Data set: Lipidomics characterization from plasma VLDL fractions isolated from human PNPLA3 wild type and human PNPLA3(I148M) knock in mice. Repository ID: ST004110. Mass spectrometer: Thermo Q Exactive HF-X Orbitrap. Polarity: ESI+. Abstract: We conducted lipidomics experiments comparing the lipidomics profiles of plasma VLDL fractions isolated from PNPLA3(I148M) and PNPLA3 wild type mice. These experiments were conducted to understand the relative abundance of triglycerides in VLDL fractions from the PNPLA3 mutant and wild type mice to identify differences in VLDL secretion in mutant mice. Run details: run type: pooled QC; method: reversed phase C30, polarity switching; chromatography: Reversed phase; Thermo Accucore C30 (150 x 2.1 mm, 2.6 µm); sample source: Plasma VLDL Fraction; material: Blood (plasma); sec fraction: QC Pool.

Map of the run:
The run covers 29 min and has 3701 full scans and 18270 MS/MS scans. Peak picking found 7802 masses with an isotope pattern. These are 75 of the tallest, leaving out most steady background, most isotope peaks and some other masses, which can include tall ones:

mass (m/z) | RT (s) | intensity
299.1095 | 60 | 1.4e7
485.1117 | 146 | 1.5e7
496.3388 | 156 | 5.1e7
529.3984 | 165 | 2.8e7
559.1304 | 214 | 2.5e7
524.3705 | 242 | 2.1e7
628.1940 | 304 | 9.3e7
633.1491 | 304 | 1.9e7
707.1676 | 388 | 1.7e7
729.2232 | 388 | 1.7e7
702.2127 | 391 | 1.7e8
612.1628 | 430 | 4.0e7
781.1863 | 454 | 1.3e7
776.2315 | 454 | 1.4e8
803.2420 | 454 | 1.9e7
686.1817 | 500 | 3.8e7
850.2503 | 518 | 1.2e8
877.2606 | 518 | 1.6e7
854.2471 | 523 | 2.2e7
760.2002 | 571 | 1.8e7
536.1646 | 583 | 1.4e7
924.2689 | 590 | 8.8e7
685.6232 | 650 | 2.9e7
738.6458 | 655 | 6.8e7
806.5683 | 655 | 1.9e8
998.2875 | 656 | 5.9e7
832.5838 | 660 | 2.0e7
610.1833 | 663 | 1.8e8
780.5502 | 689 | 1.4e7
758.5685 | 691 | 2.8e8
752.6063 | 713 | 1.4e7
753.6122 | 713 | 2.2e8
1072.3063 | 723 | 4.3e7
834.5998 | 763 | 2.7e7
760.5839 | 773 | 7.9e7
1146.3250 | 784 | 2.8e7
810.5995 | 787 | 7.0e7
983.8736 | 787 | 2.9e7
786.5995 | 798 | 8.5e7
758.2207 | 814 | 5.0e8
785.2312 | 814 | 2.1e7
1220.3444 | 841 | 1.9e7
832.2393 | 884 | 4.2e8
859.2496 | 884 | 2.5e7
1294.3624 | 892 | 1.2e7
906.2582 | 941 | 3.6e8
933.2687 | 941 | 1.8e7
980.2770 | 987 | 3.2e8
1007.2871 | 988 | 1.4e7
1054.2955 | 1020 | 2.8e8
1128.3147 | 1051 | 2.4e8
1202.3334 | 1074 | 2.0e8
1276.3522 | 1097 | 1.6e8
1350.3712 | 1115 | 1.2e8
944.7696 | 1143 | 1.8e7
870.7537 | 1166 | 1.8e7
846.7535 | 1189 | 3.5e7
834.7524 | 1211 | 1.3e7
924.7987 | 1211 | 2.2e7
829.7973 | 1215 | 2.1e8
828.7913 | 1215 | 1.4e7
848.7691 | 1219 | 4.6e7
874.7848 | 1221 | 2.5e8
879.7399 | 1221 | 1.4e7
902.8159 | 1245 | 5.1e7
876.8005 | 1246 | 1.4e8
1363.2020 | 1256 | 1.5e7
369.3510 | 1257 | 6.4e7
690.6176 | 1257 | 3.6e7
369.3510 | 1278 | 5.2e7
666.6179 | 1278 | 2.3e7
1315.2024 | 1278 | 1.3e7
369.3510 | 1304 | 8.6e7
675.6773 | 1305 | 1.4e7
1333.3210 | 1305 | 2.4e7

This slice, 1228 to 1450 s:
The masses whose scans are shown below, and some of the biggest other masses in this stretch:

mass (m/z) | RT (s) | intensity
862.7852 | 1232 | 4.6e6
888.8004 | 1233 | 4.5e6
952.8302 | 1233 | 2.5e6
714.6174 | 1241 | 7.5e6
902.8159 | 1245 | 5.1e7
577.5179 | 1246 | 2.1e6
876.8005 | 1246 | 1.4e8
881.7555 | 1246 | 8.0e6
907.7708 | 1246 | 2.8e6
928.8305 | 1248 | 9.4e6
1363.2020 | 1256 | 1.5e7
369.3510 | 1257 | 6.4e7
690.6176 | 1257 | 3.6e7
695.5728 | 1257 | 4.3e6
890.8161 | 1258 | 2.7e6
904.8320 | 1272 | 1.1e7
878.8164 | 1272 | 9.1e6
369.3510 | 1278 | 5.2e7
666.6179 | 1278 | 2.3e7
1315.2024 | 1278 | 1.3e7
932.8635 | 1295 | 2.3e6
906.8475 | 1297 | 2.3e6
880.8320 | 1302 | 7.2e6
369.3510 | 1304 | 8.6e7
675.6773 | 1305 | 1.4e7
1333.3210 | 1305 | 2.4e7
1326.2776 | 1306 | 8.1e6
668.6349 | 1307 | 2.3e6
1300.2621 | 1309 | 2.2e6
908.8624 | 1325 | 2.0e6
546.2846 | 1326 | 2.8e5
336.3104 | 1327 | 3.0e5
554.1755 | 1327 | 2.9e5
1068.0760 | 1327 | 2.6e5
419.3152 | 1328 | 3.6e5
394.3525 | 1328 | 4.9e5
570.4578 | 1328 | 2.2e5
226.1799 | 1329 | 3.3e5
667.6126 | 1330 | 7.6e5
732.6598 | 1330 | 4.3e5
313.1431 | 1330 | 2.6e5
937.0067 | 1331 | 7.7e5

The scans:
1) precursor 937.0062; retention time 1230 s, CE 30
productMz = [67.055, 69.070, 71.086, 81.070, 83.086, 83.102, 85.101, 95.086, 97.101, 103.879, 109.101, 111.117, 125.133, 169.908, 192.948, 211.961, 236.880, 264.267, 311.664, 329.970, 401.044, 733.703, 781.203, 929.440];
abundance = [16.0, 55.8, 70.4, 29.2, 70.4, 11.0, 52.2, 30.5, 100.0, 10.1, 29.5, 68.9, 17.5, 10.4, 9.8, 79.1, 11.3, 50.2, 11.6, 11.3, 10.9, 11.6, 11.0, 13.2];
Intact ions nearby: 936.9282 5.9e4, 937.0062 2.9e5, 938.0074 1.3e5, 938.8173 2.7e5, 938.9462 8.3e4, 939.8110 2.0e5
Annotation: Small ions: 125.133 C9H17+, 111.117 C8H15+, 109.101 C8H13+, 97.101 C7H13+, 95.086 C7H11+, 85.101 C6H13+, 83.086 C6H11+, 81.070 C6H9+, 71.086 C5H11+, 69.070 C5H9+. No confident formula. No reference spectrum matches.

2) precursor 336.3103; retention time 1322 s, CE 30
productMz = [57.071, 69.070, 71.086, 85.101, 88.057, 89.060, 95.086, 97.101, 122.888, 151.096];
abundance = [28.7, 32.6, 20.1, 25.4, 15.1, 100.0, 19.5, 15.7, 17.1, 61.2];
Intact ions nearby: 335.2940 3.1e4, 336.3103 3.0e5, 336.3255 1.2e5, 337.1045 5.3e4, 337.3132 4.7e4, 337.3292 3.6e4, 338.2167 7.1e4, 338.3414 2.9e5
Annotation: [M+NH4]+ of C18H38O4: Triethylene Glycol Monododecyl Ether, CCCCCCCCCCCCOCCOCCOCCO, or an isomer much like it. Confidence 0.93. Class: Organooxygen compounds.
Possible structures for C18H38O4 [M+NH4]+ (probability): Triethylene Glycol Monododecyl Ether, CCCCCCCCCCCCOCCOCCOCCO: 38% | 2-[2-[2-(10-methylundecoxy)ethoxy]ethoxy]ethanol, CC(C)CCCCCCCCCOCCOCCOCCO: 3% | none of these: 59%
Peaks: 57.071 C4H9+ | 69.070 C5H9+ | 71.086 C5H11+ | 85.101 C6H13+ | 95.086 C7H11+ | 97.101 C7H13+ | 151.096 C6H15O4+

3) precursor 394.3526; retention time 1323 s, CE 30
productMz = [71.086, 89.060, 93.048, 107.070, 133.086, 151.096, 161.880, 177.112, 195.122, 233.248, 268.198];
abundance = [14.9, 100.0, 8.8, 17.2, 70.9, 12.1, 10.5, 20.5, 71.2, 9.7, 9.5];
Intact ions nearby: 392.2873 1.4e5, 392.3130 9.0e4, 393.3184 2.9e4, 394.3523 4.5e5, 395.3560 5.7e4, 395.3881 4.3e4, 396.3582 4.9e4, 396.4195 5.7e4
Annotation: Likely formula C21H44O5 ([M+NH4]+, ion C21H48NO5+). Confidence 0.97. Class: Organooxygen compounds.
Possible structures for C21H44O5 [M+NH4]+ (probability): 2-[2-[2-(2-tridecoxyethoxy)ethoxy]ethoxy]ethanol, CCCCCCCCCCCCCOCCOCCOCCOCCO: 9% | 2-[2-[2-(2-tridecan-7-yloxyethoxy)ethoxy]ethoxy]ethanol, CCCCCCC(CCCCCC)OCCOCCOCCOCCO: 6% | CCCCCCCCCCCC(C)OCCOCCOCCOCCO (in silico): 4% | none of these: 81%
Peaks: 71.086 C5H11+ | 107.070 C4H11O3+ | 151.096 C6H15O4+ | 195.122 C8H19O5+

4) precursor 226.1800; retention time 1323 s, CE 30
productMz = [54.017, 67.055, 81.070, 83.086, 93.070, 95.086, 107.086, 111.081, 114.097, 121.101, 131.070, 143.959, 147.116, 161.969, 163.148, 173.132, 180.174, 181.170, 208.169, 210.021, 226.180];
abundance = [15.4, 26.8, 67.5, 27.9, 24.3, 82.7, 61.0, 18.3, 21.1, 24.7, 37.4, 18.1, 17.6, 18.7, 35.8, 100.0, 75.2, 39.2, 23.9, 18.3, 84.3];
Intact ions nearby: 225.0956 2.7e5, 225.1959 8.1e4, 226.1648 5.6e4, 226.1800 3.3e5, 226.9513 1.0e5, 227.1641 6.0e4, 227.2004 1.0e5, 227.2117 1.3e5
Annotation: Composition C13H24NO2+; not identified further. Confidence 0.98.
Peaks: 67.055 C5H7+ | 81.070 C6H9+ | 83.086 C6H11+ | 93.070 C7H9+ | 95.086 C7H11+ | 107.086 C8H11+ | 111.081 C7H11O+ | 121.101 C9H13+ | 147.116 C11H15+ | 163.148 C12H19+ (loss of CH5NO2) | 173.132 C13H17+ (loss of 2 H2O + NH3) | 180.174 C12H22N+ (loss of CH2O2) | 208.169 C13H22NO+ (loss of H2O) | 226.180 precursor

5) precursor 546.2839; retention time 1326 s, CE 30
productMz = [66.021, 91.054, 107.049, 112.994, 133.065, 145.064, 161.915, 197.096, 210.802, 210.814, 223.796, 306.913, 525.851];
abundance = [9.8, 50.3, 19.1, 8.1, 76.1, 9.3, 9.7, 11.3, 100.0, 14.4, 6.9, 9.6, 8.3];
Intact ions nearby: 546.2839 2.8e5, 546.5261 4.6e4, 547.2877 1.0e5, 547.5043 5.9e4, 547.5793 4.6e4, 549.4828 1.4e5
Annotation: Small ions: 107.049 C7H7O+, 91.054 C7H7+. Possible markers: 91.054 (benzyl or tropylium). No confident formula. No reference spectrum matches.

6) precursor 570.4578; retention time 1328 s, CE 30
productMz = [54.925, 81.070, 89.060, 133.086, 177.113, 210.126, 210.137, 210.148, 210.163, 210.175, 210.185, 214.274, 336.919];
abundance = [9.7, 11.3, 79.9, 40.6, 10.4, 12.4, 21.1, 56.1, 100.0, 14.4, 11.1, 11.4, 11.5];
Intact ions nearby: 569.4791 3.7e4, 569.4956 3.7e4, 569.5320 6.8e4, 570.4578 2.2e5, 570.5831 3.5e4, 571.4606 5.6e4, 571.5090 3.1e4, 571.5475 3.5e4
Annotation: Small ions: 133.086 C6H13O3+, 89.060 C4H9O2+, 81.070 C6H9+. Possible markers: 133.086 (polyethylene glycol unit), 89.060 (polyethylene glycol unit). No confident formula. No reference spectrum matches.

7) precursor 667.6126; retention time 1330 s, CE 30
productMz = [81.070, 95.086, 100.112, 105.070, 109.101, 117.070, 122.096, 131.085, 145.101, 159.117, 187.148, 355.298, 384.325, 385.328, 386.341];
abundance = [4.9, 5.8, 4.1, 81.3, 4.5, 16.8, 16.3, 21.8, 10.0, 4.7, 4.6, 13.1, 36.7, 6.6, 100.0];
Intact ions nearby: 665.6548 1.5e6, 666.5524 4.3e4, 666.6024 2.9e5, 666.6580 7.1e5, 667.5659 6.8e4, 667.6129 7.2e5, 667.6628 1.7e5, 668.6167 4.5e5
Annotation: Small ions: 131.085 C10H11+, 122.096 C8H12N+, 117.070 C9H9+, 105.070 C8H9+, 95.086 C7H11+. No confident formula. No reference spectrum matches.

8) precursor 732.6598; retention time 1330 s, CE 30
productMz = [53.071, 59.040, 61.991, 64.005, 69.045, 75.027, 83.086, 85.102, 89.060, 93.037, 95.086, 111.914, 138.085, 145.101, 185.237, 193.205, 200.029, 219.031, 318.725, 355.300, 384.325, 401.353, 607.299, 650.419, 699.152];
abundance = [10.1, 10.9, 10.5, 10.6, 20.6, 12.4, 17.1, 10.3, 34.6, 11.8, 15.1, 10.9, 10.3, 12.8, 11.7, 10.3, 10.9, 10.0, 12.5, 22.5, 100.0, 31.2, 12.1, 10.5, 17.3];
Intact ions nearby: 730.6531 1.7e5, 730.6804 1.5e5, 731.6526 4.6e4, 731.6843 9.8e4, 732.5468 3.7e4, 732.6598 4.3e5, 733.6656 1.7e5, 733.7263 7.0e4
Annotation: Small ions: 145.101 C11H13+, 95.086 C7H11+, 89.060 C4H9O2+, 83.086 C6H11+, 69.045 C3H5N2+. Possible markers: 89.060 (polyethylene glycol unit). Ranked ion formulas (unconfirmed): C45H86N3O4+ 0.50. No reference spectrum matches.

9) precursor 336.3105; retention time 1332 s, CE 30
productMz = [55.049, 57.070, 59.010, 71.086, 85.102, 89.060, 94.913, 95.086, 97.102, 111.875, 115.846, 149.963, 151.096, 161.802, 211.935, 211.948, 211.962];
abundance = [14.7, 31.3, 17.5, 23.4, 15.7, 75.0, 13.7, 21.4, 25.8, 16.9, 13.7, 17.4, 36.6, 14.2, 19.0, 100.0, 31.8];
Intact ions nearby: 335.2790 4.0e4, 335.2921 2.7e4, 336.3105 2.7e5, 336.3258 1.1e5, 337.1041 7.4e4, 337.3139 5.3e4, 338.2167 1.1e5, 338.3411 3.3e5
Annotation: Tentative composition C18H42NO4+. Some main peaks are unassigned, so the spectrum may be mixed.

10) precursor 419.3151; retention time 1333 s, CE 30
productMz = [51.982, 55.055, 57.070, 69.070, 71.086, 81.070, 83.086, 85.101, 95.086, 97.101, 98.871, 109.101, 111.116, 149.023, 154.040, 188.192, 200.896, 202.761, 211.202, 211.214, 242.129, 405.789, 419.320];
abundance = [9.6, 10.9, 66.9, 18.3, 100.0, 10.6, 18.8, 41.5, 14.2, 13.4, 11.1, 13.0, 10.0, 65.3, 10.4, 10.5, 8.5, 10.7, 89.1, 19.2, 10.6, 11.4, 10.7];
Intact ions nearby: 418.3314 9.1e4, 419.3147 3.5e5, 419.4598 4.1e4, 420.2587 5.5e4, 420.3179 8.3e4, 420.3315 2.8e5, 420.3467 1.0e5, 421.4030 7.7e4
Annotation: Likely formula C26H42O4 ([M+H]+, ion C26H43O4+). Confidence 0.76.
Possible structures for C26H42O4 [M+H]+ (probability): Maxacalcitol, C=C1C(=CC=C2CCCC3(C)C2CCC3C(C)OCCC(C)(C)O)CC(O)CC1O: 44% | none of these: 56%
Peaks: 55.055 C4H7+ | 57.070 C4H9+ | 69.070 C5H9+ | 71.086 C5H11+ | 81.070 C6H9+ | 83.086 C6H11+ | 85.101 C6H13+ | 95.086 C7H11+ | 97.101 C7H13+ | 109.101 C8H13+ | 111.116 C8H15+ | 149.023 C8H5O3+ | 419.320 precursor

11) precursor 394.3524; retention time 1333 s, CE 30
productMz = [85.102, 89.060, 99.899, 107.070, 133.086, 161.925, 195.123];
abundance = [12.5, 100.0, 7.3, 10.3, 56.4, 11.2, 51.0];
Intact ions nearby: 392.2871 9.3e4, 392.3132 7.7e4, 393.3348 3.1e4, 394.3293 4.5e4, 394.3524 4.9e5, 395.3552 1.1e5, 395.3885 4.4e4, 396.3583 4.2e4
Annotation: Likely formula C21H44O5 ([M+NH4]+, ion C21H48NO5+). Confidence 0.96. Class: Organooxygen compounds.
Possible structures for C21H44O5 [M+NH4]+ (probability): 2-[2-[2-(2-tridecoxyethoxy)ethoxy]ethoxy]ethanol, CCCCCCCCCCCCCOCCOCCOCCOCCO: 9% | 2-[2-[2-(2-tridecan-7-yloxyethoxy)ethoxy]ethoxy]ethanol, CCCCCCC(CCCCCC)OCCOCCOCCOCCO: 6% | CCCCCCCCCCCC(C)OCCOCCOCCOCCO (in silico): 4% | none of these: 81%
Peaks: 85.102 C6H13+ | 107.070 C4H11O3+ | 195.123 C8H19O5+

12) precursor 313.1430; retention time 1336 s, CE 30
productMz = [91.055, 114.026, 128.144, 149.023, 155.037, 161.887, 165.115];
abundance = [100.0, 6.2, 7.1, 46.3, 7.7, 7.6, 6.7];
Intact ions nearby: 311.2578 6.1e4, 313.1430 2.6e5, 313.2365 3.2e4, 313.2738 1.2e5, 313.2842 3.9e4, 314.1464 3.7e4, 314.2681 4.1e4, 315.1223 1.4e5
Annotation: [M+H]+ of C19H20O4; a weak lead is Benzyl butyl phthalate, CCCCOC(=O)c1ccccc1C(=O)OCc1ccccc1 or something close to it. Confidence 0.64. Class: Benzene and substituted derivatives.
Peaks: 91.055 C7H7+ | 149.023 C8H5O3+

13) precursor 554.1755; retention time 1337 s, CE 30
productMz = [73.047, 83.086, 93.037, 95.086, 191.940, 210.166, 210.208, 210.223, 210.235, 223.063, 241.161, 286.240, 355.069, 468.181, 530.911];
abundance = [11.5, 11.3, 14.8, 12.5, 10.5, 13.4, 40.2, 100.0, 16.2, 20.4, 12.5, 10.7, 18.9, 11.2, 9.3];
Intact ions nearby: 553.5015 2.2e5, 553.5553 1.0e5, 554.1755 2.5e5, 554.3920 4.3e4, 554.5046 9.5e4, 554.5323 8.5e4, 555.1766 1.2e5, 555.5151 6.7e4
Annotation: Reads as siloxane background ion. A better scan would help confirm this. Confidence 0.93. The spectrum may be mixed.

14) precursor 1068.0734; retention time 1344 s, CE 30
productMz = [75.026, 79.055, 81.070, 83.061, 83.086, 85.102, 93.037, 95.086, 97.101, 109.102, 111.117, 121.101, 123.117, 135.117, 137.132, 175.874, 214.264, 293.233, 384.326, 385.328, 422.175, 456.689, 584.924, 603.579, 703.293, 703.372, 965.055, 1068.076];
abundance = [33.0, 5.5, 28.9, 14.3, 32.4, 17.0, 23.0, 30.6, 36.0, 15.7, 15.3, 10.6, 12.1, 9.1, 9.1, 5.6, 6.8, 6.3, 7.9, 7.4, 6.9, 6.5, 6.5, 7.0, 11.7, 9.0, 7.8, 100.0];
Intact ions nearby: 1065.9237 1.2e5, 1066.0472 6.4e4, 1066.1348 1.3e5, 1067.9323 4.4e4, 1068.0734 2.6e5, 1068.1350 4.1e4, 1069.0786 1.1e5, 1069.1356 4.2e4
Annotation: Small ions: 137.132 C10H17+, 135.117 C10H15+, 123.117 C9H15+, 121.101 C9H13+, 111.117 C8H15+, 109.102 C8H13+, 97.101 C7H13+, 95.086 C7H11+, 85.102 C6H13+, 83.086 C6H11+, 83.061 C4H7N2+, 81.070 C6H9+, 79.055 C6H7+. No confident formula. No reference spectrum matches.

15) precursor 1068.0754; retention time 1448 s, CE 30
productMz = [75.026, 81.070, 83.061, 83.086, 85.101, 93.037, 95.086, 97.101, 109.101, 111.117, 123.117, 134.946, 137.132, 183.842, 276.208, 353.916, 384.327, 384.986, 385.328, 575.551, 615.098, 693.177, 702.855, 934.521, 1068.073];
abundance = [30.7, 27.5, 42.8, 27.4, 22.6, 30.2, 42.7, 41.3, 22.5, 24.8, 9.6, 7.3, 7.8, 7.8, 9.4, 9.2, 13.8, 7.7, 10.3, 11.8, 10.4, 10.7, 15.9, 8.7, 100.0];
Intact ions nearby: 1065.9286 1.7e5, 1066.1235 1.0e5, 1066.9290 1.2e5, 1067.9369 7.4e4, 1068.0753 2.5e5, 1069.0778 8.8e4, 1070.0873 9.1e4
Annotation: Small ions: 137.132 C10H17+, 123.117 C9H15+, 111.117 C8H15+, 109.101 C8H13+, 97.101 C7H13+, 95.086 C7H11+, 85.101 C6H13+, 83.086 C6H11+, 83.061 C4H7N2+, 81.070 C6H9+. No confident formula. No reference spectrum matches.

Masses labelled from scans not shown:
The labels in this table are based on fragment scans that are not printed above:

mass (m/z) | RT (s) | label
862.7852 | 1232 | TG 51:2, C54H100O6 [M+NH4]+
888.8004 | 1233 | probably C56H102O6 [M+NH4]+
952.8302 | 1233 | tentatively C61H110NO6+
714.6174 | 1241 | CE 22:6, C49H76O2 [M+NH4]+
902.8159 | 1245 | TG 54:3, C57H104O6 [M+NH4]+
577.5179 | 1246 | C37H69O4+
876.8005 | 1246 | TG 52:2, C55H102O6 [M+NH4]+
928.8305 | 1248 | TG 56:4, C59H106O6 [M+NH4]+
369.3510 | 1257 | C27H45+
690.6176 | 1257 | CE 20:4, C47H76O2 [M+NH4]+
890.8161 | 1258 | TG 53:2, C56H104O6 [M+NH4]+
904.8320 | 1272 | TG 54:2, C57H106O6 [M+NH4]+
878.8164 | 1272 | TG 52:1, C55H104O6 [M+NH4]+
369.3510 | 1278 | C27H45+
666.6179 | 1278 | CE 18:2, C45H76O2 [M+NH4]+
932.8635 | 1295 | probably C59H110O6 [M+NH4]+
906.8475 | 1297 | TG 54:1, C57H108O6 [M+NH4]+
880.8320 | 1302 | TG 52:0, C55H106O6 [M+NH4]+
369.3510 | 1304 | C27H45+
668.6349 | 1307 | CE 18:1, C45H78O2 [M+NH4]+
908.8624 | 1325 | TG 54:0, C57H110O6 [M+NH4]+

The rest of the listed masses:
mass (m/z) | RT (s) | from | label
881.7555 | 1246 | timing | probably [M+Na]+ of the molecule that gives 876.8005 (TG 52:2)
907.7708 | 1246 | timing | probably [M+Na]+ of the molecule that gives 902.8159 (TG 54:3)
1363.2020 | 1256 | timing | probably [2M+NH4]+ of the molecule that gives 690.6176 (CE 20:4)
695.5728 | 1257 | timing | probably [M+Na]+ of the molecule that gives 690.6176 (CE 20:4)
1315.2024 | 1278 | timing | probably [2M+NH4]+ of the molecule that gives 666.6179 (CE 18:2)
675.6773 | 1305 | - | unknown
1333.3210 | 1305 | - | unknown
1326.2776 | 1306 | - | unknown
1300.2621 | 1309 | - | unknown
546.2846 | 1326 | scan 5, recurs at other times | unknown (perhaps background, or a peak's tail)
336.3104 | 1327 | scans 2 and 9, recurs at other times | Triethylene Glycol Monododecyl Ether or an isomer, C18H38O4 [M+NH4]+, usually a lab contaminant (perhaps background, or a peak's tail)
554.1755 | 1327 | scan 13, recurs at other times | probably a siloxane background ion (perhaps background, or a peak's tail)
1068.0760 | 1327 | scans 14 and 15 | unknown
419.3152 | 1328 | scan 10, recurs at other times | probably C26H42O4 [M+H]+ (perhaps background, or a peak's tail)
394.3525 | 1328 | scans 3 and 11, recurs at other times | probably C21H44O5 [M+NH4]+ (perhaps background, or a peak's tail)
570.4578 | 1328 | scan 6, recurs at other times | unknown (perhaps background, or a peak's tail)
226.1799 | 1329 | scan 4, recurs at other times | C13H24NO2+ (perhaps background, or a peak's tail)
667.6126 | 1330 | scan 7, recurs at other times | unknown (perhaps background, or a peak's tail)
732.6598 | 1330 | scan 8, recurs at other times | unknown (perhaps background, or a peak's tail)
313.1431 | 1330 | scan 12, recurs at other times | tentatively Benzyl butyl phthalate or an isomer, C19H20O4 [M+H]+, usually a lab contaminant (perhaps background, or a peak's tail)
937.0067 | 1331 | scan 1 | unknown

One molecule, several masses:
- At 1245 s, 2 masses probably come from one molecule, TG 54:3 (C57H104O6): 902.8159 [M+NH4]+ and 907.7708 [M+Na]+.
- At 1246 s, 2 masses probably come from one molecule, TG 52:2 (C55H102O6): 876.8005 [M+NH4]+ and 881.7555 [M+Na]+.
- At 1257 s, 3 masses probably come from one molecule, CE 20:4 (C47H76O2): 690.6176 [M+NH4]+, 695.5728 [M+Na]+ and 1363.2020 [2M+NH4]+.
- At 1278 s, 2 masses probably come from one molecule, CE 18:2 (C45H76O2): 666.6179 [M+NH4]+ and 1315.2024 [2M+NH4]+.